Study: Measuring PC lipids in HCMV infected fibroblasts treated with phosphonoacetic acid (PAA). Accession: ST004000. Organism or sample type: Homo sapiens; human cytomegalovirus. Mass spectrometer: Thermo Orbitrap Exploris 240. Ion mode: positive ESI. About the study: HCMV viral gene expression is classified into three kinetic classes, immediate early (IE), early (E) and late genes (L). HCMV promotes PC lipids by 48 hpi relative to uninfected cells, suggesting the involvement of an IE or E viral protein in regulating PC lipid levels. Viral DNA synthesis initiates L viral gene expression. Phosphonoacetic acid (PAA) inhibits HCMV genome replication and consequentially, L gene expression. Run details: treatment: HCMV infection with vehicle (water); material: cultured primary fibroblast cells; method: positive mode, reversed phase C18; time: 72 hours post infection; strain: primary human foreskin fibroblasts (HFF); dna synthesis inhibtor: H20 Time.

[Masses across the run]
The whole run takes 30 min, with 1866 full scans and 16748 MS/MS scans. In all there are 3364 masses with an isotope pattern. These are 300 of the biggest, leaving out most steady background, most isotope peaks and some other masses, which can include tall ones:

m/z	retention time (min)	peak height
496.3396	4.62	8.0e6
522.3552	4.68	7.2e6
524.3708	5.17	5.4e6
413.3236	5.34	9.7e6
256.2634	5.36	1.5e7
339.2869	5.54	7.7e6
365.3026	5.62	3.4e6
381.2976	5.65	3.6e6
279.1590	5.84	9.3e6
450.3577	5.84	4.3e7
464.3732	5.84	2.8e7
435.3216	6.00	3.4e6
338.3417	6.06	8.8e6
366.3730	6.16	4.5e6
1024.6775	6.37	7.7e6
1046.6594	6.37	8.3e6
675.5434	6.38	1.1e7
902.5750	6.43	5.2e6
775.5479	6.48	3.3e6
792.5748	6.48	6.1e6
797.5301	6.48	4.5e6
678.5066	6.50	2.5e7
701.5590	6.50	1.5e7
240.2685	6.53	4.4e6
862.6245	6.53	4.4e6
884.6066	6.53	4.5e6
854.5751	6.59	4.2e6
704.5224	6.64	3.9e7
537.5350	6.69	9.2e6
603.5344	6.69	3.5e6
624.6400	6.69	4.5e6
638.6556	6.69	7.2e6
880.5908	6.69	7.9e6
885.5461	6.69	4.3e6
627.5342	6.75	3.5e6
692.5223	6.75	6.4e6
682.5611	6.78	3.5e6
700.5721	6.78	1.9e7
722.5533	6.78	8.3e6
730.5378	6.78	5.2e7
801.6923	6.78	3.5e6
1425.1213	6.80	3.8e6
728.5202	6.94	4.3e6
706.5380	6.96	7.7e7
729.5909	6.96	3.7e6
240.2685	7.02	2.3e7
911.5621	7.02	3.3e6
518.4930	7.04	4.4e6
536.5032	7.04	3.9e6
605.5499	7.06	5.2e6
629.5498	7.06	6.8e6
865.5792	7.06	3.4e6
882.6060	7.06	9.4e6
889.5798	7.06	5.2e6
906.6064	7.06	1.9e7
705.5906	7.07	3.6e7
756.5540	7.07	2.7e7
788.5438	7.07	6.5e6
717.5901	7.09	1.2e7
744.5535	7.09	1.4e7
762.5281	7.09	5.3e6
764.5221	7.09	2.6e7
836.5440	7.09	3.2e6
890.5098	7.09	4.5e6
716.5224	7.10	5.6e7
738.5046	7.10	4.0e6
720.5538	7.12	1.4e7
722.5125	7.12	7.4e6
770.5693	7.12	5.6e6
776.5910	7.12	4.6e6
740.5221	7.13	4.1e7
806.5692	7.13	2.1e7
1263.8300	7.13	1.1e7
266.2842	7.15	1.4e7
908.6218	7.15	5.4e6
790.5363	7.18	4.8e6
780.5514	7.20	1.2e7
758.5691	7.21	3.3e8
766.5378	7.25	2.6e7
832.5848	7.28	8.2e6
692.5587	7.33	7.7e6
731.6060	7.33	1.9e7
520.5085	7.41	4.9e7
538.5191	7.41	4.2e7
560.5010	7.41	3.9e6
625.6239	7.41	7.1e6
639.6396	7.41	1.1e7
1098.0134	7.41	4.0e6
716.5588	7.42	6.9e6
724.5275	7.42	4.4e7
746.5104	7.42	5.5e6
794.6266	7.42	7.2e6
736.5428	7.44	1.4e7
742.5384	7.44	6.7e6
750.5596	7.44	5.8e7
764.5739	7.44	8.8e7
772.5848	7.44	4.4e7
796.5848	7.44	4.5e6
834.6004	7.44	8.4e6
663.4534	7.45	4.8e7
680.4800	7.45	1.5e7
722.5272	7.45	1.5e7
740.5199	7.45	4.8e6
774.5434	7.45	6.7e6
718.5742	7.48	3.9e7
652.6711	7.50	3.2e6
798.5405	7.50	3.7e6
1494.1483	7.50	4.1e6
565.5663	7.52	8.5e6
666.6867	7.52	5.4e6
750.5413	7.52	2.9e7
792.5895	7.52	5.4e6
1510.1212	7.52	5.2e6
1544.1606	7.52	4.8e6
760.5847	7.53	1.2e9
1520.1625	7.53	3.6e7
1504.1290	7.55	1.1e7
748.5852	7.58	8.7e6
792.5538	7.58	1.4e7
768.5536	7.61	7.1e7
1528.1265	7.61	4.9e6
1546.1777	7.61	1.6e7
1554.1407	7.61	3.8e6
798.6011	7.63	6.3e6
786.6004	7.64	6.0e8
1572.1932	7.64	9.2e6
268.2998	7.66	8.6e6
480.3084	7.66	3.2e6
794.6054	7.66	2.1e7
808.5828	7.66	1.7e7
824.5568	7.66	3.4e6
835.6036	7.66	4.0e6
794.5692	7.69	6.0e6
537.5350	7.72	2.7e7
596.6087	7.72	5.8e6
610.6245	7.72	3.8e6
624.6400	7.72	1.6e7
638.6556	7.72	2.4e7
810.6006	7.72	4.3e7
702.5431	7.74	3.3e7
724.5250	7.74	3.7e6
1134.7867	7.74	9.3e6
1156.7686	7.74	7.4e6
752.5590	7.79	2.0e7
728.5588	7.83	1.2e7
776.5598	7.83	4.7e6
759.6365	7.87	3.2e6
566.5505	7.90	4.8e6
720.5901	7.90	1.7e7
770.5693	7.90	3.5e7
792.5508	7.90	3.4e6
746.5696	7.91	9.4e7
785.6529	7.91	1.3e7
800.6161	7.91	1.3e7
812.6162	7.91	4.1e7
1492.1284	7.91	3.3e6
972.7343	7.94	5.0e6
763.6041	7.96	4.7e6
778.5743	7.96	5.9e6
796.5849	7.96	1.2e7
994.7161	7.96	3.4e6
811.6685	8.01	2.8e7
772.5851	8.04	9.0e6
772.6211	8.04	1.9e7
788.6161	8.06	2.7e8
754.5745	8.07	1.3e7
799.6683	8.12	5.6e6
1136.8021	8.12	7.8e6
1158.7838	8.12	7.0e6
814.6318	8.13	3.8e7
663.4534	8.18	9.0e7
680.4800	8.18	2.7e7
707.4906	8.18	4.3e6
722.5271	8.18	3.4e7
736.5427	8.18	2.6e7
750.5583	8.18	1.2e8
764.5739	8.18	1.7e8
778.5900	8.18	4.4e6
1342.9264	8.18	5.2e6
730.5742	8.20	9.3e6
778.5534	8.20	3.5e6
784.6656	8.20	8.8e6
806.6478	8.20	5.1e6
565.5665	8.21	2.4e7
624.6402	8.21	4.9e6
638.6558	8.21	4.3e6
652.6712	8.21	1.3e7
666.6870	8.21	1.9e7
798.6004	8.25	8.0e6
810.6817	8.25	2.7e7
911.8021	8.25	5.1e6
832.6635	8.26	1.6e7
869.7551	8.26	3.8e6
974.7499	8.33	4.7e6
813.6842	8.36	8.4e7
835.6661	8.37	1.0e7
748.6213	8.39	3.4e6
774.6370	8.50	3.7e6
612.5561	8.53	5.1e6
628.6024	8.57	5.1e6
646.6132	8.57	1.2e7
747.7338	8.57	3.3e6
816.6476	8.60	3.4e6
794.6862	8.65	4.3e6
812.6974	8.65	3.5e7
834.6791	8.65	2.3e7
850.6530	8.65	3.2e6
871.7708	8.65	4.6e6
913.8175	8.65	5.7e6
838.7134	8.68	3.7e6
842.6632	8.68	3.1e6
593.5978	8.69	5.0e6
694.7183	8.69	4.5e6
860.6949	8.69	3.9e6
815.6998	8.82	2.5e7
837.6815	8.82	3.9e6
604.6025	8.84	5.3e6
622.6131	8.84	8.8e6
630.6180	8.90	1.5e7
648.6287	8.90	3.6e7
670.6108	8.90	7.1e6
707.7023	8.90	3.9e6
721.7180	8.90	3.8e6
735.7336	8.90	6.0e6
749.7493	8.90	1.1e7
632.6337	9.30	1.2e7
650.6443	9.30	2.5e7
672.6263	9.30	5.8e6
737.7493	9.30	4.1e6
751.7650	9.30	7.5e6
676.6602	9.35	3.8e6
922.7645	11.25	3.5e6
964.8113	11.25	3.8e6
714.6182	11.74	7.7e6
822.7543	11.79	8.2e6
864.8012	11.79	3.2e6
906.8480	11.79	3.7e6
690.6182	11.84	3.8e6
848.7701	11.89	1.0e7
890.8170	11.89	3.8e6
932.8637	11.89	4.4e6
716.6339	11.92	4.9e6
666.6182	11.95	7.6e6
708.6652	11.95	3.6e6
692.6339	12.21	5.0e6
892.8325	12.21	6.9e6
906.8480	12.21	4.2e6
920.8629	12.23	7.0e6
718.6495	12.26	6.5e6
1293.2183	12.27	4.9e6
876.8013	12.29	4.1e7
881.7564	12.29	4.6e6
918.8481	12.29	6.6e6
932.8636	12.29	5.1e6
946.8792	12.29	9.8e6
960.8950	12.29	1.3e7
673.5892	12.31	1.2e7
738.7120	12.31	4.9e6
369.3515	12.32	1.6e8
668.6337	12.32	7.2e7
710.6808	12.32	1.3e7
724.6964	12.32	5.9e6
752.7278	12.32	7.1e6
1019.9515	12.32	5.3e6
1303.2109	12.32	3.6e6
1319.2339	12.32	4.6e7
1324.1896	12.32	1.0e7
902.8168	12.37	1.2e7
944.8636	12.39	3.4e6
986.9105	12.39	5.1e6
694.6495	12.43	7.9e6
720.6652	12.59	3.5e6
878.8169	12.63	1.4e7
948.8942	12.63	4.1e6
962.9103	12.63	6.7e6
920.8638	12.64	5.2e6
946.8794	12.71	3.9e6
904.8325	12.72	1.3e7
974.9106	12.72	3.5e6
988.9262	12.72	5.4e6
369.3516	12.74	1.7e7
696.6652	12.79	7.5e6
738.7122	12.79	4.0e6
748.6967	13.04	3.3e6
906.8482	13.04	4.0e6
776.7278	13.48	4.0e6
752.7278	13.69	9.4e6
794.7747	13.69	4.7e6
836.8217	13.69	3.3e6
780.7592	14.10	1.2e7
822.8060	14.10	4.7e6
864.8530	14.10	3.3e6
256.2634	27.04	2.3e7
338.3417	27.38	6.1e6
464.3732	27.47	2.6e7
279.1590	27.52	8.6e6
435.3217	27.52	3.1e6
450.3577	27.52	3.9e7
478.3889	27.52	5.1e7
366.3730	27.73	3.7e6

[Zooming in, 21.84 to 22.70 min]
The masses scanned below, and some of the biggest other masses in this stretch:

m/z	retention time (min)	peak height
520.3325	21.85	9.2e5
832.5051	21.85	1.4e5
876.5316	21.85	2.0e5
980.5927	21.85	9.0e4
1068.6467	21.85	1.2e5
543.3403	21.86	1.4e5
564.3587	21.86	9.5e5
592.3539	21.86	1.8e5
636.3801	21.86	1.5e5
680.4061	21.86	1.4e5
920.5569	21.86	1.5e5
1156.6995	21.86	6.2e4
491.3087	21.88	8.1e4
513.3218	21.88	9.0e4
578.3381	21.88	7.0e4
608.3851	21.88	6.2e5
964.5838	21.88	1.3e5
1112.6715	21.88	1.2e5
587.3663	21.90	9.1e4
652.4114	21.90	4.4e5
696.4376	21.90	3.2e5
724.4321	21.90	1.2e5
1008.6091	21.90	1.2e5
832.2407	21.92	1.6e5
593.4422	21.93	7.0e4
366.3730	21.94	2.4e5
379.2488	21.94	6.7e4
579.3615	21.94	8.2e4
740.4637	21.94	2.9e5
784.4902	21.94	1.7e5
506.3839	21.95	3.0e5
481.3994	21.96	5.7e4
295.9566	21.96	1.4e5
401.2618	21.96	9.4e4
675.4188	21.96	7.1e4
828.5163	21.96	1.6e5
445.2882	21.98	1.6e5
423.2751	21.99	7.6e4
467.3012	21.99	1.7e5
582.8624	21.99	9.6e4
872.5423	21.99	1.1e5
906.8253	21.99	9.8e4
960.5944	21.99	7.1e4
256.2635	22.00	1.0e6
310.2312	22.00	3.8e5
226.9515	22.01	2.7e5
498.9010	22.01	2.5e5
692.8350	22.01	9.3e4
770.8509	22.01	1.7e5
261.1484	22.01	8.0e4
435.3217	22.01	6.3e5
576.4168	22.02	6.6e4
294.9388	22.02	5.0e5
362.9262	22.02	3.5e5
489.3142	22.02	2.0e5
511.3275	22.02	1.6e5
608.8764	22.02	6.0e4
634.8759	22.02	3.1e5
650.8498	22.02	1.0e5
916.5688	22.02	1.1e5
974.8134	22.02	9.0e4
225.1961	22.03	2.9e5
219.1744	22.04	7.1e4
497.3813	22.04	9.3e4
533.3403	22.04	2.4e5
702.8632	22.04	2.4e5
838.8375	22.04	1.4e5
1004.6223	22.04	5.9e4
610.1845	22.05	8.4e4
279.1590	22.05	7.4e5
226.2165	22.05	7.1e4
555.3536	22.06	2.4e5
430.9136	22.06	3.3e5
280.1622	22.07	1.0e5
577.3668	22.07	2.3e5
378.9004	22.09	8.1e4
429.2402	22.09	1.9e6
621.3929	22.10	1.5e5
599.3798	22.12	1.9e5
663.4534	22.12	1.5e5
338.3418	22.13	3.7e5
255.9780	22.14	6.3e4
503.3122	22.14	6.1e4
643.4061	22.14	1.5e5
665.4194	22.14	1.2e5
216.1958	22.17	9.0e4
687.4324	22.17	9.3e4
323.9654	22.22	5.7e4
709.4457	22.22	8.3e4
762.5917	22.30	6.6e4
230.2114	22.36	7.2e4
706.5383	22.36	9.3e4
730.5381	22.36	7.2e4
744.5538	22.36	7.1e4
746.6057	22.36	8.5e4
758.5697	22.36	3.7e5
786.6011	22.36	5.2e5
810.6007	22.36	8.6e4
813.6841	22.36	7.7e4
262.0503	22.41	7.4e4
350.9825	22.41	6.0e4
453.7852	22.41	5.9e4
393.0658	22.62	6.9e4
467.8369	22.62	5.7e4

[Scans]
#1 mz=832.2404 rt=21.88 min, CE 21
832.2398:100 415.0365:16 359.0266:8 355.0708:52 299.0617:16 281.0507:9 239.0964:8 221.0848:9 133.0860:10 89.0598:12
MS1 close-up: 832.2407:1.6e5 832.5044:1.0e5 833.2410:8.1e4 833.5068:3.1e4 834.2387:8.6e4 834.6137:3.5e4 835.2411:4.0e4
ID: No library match. Formula: undetermined.

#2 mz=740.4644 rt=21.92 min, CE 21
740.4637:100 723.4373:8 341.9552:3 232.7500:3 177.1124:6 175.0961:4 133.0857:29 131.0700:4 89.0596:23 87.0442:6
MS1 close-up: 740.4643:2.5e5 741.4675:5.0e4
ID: [M+NH4]+ of C32H66O17, probably HO-PEG16-OH, OCCOCCOCCOCCOCCOCCOCCOCCOCCOCCOCCOCCOCCOCCOCCOCCO. Confidence 0.79. Likely class: Organooxygen compounds.
Structure candidates for C32H66O17 [M+NH4]+, most likely first:
  HO-PEG16-OH, OCCOCCOCCOCCOCCOCCOCCOCCOCCOCCOCCOCCOCCOCCOCCOCCO: 0.79
  not listed: 0.21
Annotated peaks:
  740.4637: precursor
  723.4373: C32H67O17+ (loss of NH3)
  177.1124: C8H17O4+
  175.0961: C8H15O4+
  133.0857: C6H13O3+
  131.0700: C6H11O3+
  89.0596: C4H9O2+
  87.0442: C4H7O2+

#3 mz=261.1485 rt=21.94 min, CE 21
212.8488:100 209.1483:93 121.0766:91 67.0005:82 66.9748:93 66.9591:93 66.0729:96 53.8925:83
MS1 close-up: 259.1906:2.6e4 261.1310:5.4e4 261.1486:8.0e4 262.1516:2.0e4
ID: Composition C16H21O3+; not identified further. This ion alone may not settle the call.

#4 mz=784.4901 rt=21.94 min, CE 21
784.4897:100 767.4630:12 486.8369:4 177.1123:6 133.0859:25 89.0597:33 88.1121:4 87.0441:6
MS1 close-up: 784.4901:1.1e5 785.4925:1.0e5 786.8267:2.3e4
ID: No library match. Formula: undetermined. Neutral losses: NH3 to 767.4630.

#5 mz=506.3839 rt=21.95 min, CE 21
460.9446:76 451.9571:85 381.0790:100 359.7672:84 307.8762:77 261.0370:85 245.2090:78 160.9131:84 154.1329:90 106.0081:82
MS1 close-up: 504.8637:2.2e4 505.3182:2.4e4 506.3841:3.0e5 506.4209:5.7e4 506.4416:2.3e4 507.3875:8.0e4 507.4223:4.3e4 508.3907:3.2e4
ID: Ion formula probably C30H52NO5+. A better scan would help confirm this. Some main peaks are unassigned, so the spectrum may be mixed.

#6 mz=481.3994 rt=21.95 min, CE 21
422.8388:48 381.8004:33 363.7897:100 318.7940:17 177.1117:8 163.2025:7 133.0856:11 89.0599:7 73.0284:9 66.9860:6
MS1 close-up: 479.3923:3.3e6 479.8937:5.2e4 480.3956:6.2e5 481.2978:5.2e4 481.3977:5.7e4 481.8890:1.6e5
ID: Ion formula probably C28H53N2O4+. This ion alone may not settle the call. Some main peaks are unassigned, so the spectrum may be mixed. The spectrum may be mixed.

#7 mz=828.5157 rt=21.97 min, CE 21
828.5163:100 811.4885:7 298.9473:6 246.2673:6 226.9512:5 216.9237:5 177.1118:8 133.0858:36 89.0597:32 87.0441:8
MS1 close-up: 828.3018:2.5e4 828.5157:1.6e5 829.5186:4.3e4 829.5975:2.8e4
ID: [M+NH4]+ of C36H74O19; best candidate, uncertain: OCCOCCOCCOCCOCCOCCOCCOCCOCCOCCOCCOCCOCCOCCOCCOCCOCCOCCO. Confidence 0.55.
Structure candidates for C36H74O19 [M+NH4]+, most likely first:
  OCCOCCOCCOCCOCCOCCOCCOCCOCCOCCOCCOCCOCCOCCOCCOCCOCCOCCO: 0.55
  not listed: 0.45
Annotated peaks:
  828.5163: precursor
  811.4885: C36H75O19+ (loss of NH3)
  177.1118: C8H17O4+
  133.0858: C6H13O3+
  89.0597: C4H9O2+
  87.0441: C4H7O2+

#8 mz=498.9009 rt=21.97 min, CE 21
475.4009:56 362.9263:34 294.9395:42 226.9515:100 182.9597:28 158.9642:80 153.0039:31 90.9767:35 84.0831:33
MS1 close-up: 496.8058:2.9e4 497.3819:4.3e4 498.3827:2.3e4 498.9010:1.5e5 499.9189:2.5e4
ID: Reads as salt cluster ion. Confidence 0.80.

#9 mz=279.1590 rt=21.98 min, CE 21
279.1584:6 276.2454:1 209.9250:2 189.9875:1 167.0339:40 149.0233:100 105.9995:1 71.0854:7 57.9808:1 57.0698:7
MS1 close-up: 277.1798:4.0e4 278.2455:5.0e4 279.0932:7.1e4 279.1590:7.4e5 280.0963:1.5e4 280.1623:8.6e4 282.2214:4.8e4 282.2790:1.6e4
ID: [M+H]+ of C16H22O4; best candidate, uncertain: MEHP, CCCCC(CC)COC(=O)c1ccccc1C(=O)O. Confidence 0.67. Likely class: Benzene and substituted derivatives.
Structure candidates for C16H22O4 [M+H]+, most likely first:
  MEHP, CCCCC(CC)COC(=O)c1ccccc1C(=O)O: 0.67
  Octyl hydrogen phthalate, CCCCCCCCOC(=O)c1ccccc1C(=O)O: 0.04
  not listed: 0.29
Annotated peaks:
  279.1584: precursor
  167.0339: C8H7O4+
  149.0233: C8H5O3+
  71.0854: C5H11+
  57.0698: C4H9+

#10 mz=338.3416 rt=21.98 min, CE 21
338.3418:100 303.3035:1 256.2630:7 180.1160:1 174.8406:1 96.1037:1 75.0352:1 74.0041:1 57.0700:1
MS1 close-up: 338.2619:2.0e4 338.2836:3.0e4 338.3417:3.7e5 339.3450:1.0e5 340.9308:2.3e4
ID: Ion formula probably C22H44NO+. Confidence 0.80.
Structure candidates for C22H43NO [M+H]+, most likely first:
  N-cyclohexylhexadecanamide, CCCCCCCCCCCCCCCC(=O)NC1CCCCC1: 0.42
  not listed: 0.58
Annotated peaks:
  338.3418: precursor
  256.2630: C16H34NO+ (loss of C6H10)
  57.0700: C4H9+

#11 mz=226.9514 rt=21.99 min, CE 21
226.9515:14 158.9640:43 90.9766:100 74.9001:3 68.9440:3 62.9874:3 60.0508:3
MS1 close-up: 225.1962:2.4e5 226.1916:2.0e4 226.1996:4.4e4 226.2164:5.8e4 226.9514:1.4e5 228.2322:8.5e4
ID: Reads as salt cluster ion. Confidence 0.65.

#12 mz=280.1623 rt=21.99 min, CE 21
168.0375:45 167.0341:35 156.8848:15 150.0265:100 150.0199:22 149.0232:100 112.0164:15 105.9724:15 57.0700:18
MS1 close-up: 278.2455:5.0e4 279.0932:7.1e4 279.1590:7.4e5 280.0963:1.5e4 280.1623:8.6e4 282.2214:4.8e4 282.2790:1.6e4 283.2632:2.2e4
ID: Composition C16H23O4+; not identified further. The selected precursor is its M+1 isotope peak.

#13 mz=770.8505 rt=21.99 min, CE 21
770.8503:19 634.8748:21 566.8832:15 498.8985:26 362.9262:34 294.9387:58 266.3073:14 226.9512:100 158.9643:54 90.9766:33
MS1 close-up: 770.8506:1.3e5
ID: Reads as salt cluster ion. Confidence 0.79.

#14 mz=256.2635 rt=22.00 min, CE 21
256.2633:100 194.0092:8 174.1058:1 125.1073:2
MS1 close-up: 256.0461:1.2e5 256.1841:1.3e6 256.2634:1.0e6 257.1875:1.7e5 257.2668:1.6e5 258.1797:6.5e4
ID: Ion formula probably C16H34NO+. Possibly formed in the source. The spectrum may be mixed.

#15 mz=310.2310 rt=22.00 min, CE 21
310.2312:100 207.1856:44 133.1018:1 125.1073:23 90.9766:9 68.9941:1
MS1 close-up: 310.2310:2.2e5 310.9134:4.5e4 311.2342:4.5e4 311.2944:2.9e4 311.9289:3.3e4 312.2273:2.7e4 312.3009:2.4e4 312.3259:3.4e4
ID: Ion formula probably C17H32N3S+. Confidence 0.56.
Structure candidates for C17H31N3S [M+H]+, most likely first:
  N,N'-dicyclohexylthiomorpholine-4-carboximidamide, C1CCC(N=C(NC2CCCCC2)N2CCSCC2)CC1: 0.46
  not listed: 0.54
Annotated peaks:
  310.2312: precursor
  207.1856: C13H23N2+
  125.1073: C7H13N2+

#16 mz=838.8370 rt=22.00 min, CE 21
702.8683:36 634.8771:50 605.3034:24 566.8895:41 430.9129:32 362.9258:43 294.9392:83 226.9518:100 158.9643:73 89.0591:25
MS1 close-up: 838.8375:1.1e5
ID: Reads as salt cluster ion. Confidence 0.66.

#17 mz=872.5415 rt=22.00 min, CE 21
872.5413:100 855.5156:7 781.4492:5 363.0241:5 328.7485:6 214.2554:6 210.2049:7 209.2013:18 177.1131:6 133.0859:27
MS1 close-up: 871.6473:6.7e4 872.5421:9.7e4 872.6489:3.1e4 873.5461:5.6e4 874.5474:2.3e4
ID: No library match. Formula: undetermined. Neutral losses: NH3 to 855.5156.

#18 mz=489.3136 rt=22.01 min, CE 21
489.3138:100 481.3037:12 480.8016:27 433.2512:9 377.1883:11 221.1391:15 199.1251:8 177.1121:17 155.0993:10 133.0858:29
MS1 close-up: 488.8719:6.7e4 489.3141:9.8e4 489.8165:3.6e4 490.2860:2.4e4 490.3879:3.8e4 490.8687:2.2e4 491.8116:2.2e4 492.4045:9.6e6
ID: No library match. Formula: undetermined. Neutral losses: C4H8 to 433.2512. The spectrum may be mixed.

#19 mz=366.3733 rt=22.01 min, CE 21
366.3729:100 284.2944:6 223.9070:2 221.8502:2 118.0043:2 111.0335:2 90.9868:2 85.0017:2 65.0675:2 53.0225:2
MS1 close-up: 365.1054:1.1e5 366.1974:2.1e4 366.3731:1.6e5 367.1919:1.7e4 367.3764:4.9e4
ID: Ion formula probably C24H48NO+. A better scan would help confirm this.

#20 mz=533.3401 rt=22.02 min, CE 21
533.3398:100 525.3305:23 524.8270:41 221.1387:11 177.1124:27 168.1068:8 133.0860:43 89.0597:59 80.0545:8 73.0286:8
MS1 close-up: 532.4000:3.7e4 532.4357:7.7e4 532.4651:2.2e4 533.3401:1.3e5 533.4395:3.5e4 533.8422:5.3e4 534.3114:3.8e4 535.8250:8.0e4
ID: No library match. Formula: undetermined.

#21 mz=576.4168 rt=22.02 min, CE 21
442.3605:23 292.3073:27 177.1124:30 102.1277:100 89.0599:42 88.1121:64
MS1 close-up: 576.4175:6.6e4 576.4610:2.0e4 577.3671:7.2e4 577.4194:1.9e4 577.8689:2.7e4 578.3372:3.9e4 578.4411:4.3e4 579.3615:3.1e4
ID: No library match. Candidate ion formulas, none certain: C34H59NO4P+, score 0.16.

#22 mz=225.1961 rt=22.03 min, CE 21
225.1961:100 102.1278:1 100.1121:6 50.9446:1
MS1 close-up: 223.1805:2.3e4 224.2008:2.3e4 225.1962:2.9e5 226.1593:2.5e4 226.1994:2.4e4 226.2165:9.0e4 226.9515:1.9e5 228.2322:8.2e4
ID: C13H25N2O+; most likely C13H24N2O as [M+H]+. No structure assigned. Confidence 0.79.
Structure candidates for C13H24N2O [M+H]+, most likely first:
  Dicyclohexylurea, O=C(NC1CCCCC1)NC1CCCCC1: 0.36
  not listed: 0.64
Annotated peaks:
  225.1961: precursor
  102.1278: C6H16N+
  100.1121: C6H14N+

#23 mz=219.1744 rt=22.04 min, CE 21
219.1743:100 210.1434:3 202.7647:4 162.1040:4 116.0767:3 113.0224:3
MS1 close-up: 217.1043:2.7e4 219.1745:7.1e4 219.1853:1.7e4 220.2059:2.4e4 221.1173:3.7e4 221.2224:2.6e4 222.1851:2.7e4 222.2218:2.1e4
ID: Ion formula probably C15H23O+.

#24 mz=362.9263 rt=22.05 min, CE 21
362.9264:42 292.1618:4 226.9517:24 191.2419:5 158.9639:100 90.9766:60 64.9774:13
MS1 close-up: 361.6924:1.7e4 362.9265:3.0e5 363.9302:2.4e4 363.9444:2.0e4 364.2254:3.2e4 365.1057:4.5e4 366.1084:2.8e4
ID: Reads as salt cluster ion. Confidence 0.94.

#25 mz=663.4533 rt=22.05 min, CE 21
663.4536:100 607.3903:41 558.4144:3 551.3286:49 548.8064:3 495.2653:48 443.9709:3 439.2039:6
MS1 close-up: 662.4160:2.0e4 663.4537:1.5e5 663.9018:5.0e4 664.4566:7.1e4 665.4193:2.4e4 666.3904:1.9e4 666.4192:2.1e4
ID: Likely Tris(2,4-di-tert-butylphenyl)phosphate, CC(C)(C)c1ccc(OP(=O)(Oc2ccc(C(C)(C)C)cc2C(C)(C)C)Oc2ccc(C(C)(C)C)cc2C(C)(C)C)c(C(C)(C)C)c1 or a close isomer (C42H63O4P, [M+H]+). Confidence 0.75. Likely class: Organic phosphoric acids and derivatives.
Structure candidates for C42H63O4P [M+H]+, most likely first:
  Tris(2,4-di-tert-butylphenyl)phosphate, CC(C)(C)c1ccc(OP(=O)(Oc2ccc(C(C)(C)C)cc2C(C)(C)C)Oc2ccc(C(C)(C)C)cc2C(C)(C)C)c(C(C)(C)C)c1: 0.40
  tris(3,5-ditert-butylphenyl) phosphate, CC(C)(C)c1cc(OP(=O)(Oc2cc(C(C)(C)C)cc(C(C)(C)C)c2)Oc2cc(C(C)(C)C)cc(C(C)(C)C)c2)cc(C(C)(C)C)c1: 0.04
  not listed: 0.56
Annotated peaks:
  663.4536: precursor
  607.3903: C38H56O4P+ (loss of C4H8)
  551.3286: C34H48O4P+
  495.2653: C30H40O4P+
  439.2039: C26H32O4P+

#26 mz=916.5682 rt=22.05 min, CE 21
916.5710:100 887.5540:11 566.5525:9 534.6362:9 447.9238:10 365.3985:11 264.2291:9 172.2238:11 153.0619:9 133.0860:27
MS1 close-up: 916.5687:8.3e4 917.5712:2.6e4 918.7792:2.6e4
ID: Ion formula probably C40H86NO21+. A better scan would help confirm this.

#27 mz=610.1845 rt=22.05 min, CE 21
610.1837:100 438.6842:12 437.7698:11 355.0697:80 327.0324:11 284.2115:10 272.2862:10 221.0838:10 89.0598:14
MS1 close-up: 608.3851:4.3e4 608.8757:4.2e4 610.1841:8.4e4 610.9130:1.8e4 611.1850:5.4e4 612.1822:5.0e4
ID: Reads as siloxane background ion. A better scan would help confirm this. Confidence 0.93.

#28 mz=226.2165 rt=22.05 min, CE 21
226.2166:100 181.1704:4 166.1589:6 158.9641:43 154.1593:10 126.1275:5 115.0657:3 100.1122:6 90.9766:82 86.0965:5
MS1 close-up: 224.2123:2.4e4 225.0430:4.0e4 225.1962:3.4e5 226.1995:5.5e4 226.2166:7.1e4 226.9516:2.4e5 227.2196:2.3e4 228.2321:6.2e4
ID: Composition C14H28NO+; not identified further. A better scan would help confirm this.

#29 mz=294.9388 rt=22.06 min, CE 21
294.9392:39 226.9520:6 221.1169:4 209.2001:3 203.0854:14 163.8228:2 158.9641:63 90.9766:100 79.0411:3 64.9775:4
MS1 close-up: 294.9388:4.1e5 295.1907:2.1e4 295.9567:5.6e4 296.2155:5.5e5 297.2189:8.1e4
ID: Reads as salt cluster ion. Confidence 0.80.

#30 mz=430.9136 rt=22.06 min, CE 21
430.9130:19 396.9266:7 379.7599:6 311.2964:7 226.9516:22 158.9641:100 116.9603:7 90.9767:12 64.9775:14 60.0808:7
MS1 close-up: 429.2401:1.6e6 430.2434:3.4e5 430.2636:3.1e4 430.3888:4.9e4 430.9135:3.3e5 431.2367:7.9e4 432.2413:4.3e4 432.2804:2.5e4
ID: Reads as salt cluster ion. Confidence 0.80. The spectrum may be mixed.

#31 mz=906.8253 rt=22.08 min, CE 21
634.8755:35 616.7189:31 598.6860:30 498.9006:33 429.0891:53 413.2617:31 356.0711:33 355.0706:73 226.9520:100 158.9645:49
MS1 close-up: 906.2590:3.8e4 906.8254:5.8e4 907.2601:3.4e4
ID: Reads as salt cluster ion. A better scan would help confirm this. Confidence 0.88. The spectrum may be mixed.

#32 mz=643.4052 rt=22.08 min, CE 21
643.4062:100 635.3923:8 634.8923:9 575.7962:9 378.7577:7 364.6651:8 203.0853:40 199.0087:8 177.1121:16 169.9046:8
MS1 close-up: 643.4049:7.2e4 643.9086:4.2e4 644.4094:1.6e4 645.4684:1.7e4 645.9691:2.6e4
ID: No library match. Candidate ion formulas, none certain: C34H59O11+, score 0.34.

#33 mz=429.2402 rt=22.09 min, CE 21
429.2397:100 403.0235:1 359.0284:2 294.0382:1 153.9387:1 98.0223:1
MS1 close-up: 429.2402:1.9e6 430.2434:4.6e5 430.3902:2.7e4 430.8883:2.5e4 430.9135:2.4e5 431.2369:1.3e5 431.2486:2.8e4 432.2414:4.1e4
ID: Reads as siloxane background ion. A better scan would help confirm this. Confidence 0.93.

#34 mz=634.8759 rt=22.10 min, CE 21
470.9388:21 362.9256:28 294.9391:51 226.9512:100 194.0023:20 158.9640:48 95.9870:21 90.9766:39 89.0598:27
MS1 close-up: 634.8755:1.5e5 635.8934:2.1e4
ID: Reads as salt cluster ion. Confidence 0.80.

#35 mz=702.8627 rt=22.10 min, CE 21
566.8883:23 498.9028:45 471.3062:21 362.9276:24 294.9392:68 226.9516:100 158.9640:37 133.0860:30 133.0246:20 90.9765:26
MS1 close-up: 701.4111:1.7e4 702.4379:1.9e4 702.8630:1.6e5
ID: Reads as salt cluster ion. Confidence 0.64.

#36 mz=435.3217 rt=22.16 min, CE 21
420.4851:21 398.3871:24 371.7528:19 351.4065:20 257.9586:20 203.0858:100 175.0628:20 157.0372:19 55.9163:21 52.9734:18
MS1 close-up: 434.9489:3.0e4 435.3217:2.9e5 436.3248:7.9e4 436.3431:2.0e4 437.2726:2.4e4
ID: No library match. Candidate ion formulas, none certain: C25H43N2O4+, score 0.30.

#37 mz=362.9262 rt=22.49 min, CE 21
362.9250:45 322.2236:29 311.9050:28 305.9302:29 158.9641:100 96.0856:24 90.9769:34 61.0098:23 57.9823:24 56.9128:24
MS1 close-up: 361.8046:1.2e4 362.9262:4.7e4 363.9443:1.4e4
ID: Reads as salt cluster ion. Confidence 0.65.

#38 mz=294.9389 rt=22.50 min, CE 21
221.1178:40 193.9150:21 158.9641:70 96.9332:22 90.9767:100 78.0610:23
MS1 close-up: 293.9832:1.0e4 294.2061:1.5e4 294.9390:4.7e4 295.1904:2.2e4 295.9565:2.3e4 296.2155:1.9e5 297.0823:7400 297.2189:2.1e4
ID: Reads as salt cluster ion. Confidence 0.96.

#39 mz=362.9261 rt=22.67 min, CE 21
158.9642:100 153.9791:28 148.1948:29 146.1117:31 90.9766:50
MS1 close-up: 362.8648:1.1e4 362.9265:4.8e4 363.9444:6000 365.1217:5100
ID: Reads as salt cluster ion. Confidence 0.65.

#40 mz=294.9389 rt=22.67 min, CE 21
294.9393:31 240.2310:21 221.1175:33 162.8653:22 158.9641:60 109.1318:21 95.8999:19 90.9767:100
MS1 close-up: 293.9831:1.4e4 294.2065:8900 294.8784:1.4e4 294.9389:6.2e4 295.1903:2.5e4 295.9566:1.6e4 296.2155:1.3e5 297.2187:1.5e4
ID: Reads as salt cluster ion. Confidence 0.96.

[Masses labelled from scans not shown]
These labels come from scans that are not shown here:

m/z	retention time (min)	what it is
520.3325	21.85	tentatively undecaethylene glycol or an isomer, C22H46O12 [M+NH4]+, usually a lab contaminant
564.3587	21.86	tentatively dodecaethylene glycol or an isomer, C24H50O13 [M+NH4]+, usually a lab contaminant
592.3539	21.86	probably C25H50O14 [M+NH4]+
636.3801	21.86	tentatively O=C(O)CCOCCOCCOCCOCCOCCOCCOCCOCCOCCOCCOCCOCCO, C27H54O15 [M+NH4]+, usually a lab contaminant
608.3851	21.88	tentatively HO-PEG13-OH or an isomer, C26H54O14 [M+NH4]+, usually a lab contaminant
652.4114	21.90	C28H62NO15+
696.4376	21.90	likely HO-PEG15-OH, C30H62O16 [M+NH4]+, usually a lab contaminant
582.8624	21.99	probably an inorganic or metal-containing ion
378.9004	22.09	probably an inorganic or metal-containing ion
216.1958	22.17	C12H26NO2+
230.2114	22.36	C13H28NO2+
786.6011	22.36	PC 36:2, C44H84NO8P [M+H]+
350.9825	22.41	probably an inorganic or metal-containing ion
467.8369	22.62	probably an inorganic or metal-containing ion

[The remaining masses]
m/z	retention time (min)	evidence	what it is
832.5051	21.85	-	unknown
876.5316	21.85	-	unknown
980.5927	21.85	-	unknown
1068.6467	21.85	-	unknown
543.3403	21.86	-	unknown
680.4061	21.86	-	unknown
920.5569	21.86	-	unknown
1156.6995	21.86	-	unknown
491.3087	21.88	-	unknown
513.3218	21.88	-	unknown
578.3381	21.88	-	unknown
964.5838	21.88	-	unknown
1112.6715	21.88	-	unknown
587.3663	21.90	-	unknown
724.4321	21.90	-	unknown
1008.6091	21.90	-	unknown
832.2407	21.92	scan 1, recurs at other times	unknown (perhaps background, or a peak's tail)
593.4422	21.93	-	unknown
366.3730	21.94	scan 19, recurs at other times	tentatively C24H48NO+ (perhaps background, or a peak's tail)
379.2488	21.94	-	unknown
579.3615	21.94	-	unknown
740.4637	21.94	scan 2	likely HO-PEG16-OH, C32H66O17 [M+NH4]+, usually a lab contaminant
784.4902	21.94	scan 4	unknown
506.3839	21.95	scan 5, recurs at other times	tentatively C30H52NO5+ (the spectrum may be mixed) (perhaps background, or a peak's tail)
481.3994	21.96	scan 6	tentatively C28H53N2O4+ (the spectrum may be mixed)
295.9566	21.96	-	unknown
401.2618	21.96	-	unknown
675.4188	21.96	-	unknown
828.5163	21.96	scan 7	tentatively OCCOCCOCCOCCOCCOCCOCCOCCOCCOCCOCCOCCOCCOCCOCCOCCOCCOCCO, C36H74O19 [M+NH4]+, usually a lab contaminant
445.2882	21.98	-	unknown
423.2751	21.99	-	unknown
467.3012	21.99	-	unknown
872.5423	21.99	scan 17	unknown
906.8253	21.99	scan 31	probably a salt cluster ion
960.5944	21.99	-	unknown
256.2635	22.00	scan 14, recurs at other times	tentatively C16H34NO+ (the spectrum may be mixed) (perhaps background, or a peak's tail)
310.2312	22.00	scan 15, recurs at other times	tentatively C17H32N3S+ (perhaps background, or a peak's tail)
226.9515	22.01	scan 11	probably a salt cluster ion
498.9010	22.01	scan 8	probably a salt cluster ion
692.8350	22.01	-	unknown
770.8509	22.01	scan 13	probably a salt cluster ion
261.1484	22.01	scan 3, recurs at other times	probably C16H21O3+ (perhaps background, or a peak's tail)
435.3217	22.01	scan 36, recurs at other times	unknown (perhaps background, or a peak's tail)
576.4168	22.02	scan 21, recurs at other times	unknown (perhaps background, or a peak's tail)
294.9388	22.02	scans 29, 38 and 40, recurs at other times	probably a salt cluster ion (perhaps background, or a peak's tail)
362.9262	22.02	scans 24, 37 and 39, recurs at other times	probably a salt cluster ion (perhaps background, or a peak's tail)
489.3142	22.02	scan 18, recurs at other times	unknown (perhaps background, or a peak's tail)
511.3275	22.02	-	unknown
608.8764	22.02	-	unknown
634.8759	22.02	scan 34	probably a salt cluster ion
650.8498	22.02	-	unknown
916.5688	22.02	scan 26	tentatively C40H86NO21+
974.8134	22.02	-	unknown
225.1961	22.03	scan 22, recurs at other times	probably C13H24N2O [M+H]+ (perhaps background, or a peak's tail)
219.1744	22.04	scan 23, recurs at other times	tentatively C15H23O+ (perhaps background, or a peak's tail)
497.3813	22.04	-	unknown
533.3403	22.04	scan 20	unknown
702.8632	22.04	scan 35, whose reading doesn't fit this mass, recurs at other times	unknown (perhaps background, or a peak's tail)
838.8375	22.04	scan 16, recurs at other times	probably a salt cluster ion (perhaps background, or a peak's tail)
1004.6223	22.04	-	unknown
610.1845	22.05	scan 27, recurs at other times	probably a siloxane background ion (perhaps background, or a peak's tail)
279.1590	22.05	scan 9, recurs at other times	tentatively MEHP, C16H22O4 [M+H]+, usually a lab contaminant (perhaps background, or a peak's tail)
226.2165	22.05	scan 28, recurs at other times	probably C14H28NO+ (perhaps background, or a peak's tail)
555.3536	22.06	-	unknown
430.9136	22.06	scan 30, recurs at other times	probably a salt cluster ion (perhaps background, or a peak's tail)
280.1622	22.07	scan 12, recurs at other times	perhaps an isotope peak of C16H23O4+ (perhaps background, or a peak's tail)
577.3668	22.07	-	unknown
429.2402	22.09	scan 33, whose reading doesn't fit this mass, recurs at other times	unknown (perhaps background, or a peak's tail)
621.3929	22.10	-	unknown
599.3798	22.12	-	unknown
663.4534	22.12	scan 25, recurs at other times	likely Tris(2,4-di-tert-butylphenyl)phosphate or an isomer, C42H63O4P [M+H]+, usually a lab contaminant (perhaps background, or a peak's tail)
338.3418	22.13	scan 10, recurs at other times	tentatively C22H44NO+ (perhaps background, or a peak's tail)
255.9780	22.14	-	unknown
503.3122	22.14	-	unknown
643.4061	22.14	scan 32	unknown
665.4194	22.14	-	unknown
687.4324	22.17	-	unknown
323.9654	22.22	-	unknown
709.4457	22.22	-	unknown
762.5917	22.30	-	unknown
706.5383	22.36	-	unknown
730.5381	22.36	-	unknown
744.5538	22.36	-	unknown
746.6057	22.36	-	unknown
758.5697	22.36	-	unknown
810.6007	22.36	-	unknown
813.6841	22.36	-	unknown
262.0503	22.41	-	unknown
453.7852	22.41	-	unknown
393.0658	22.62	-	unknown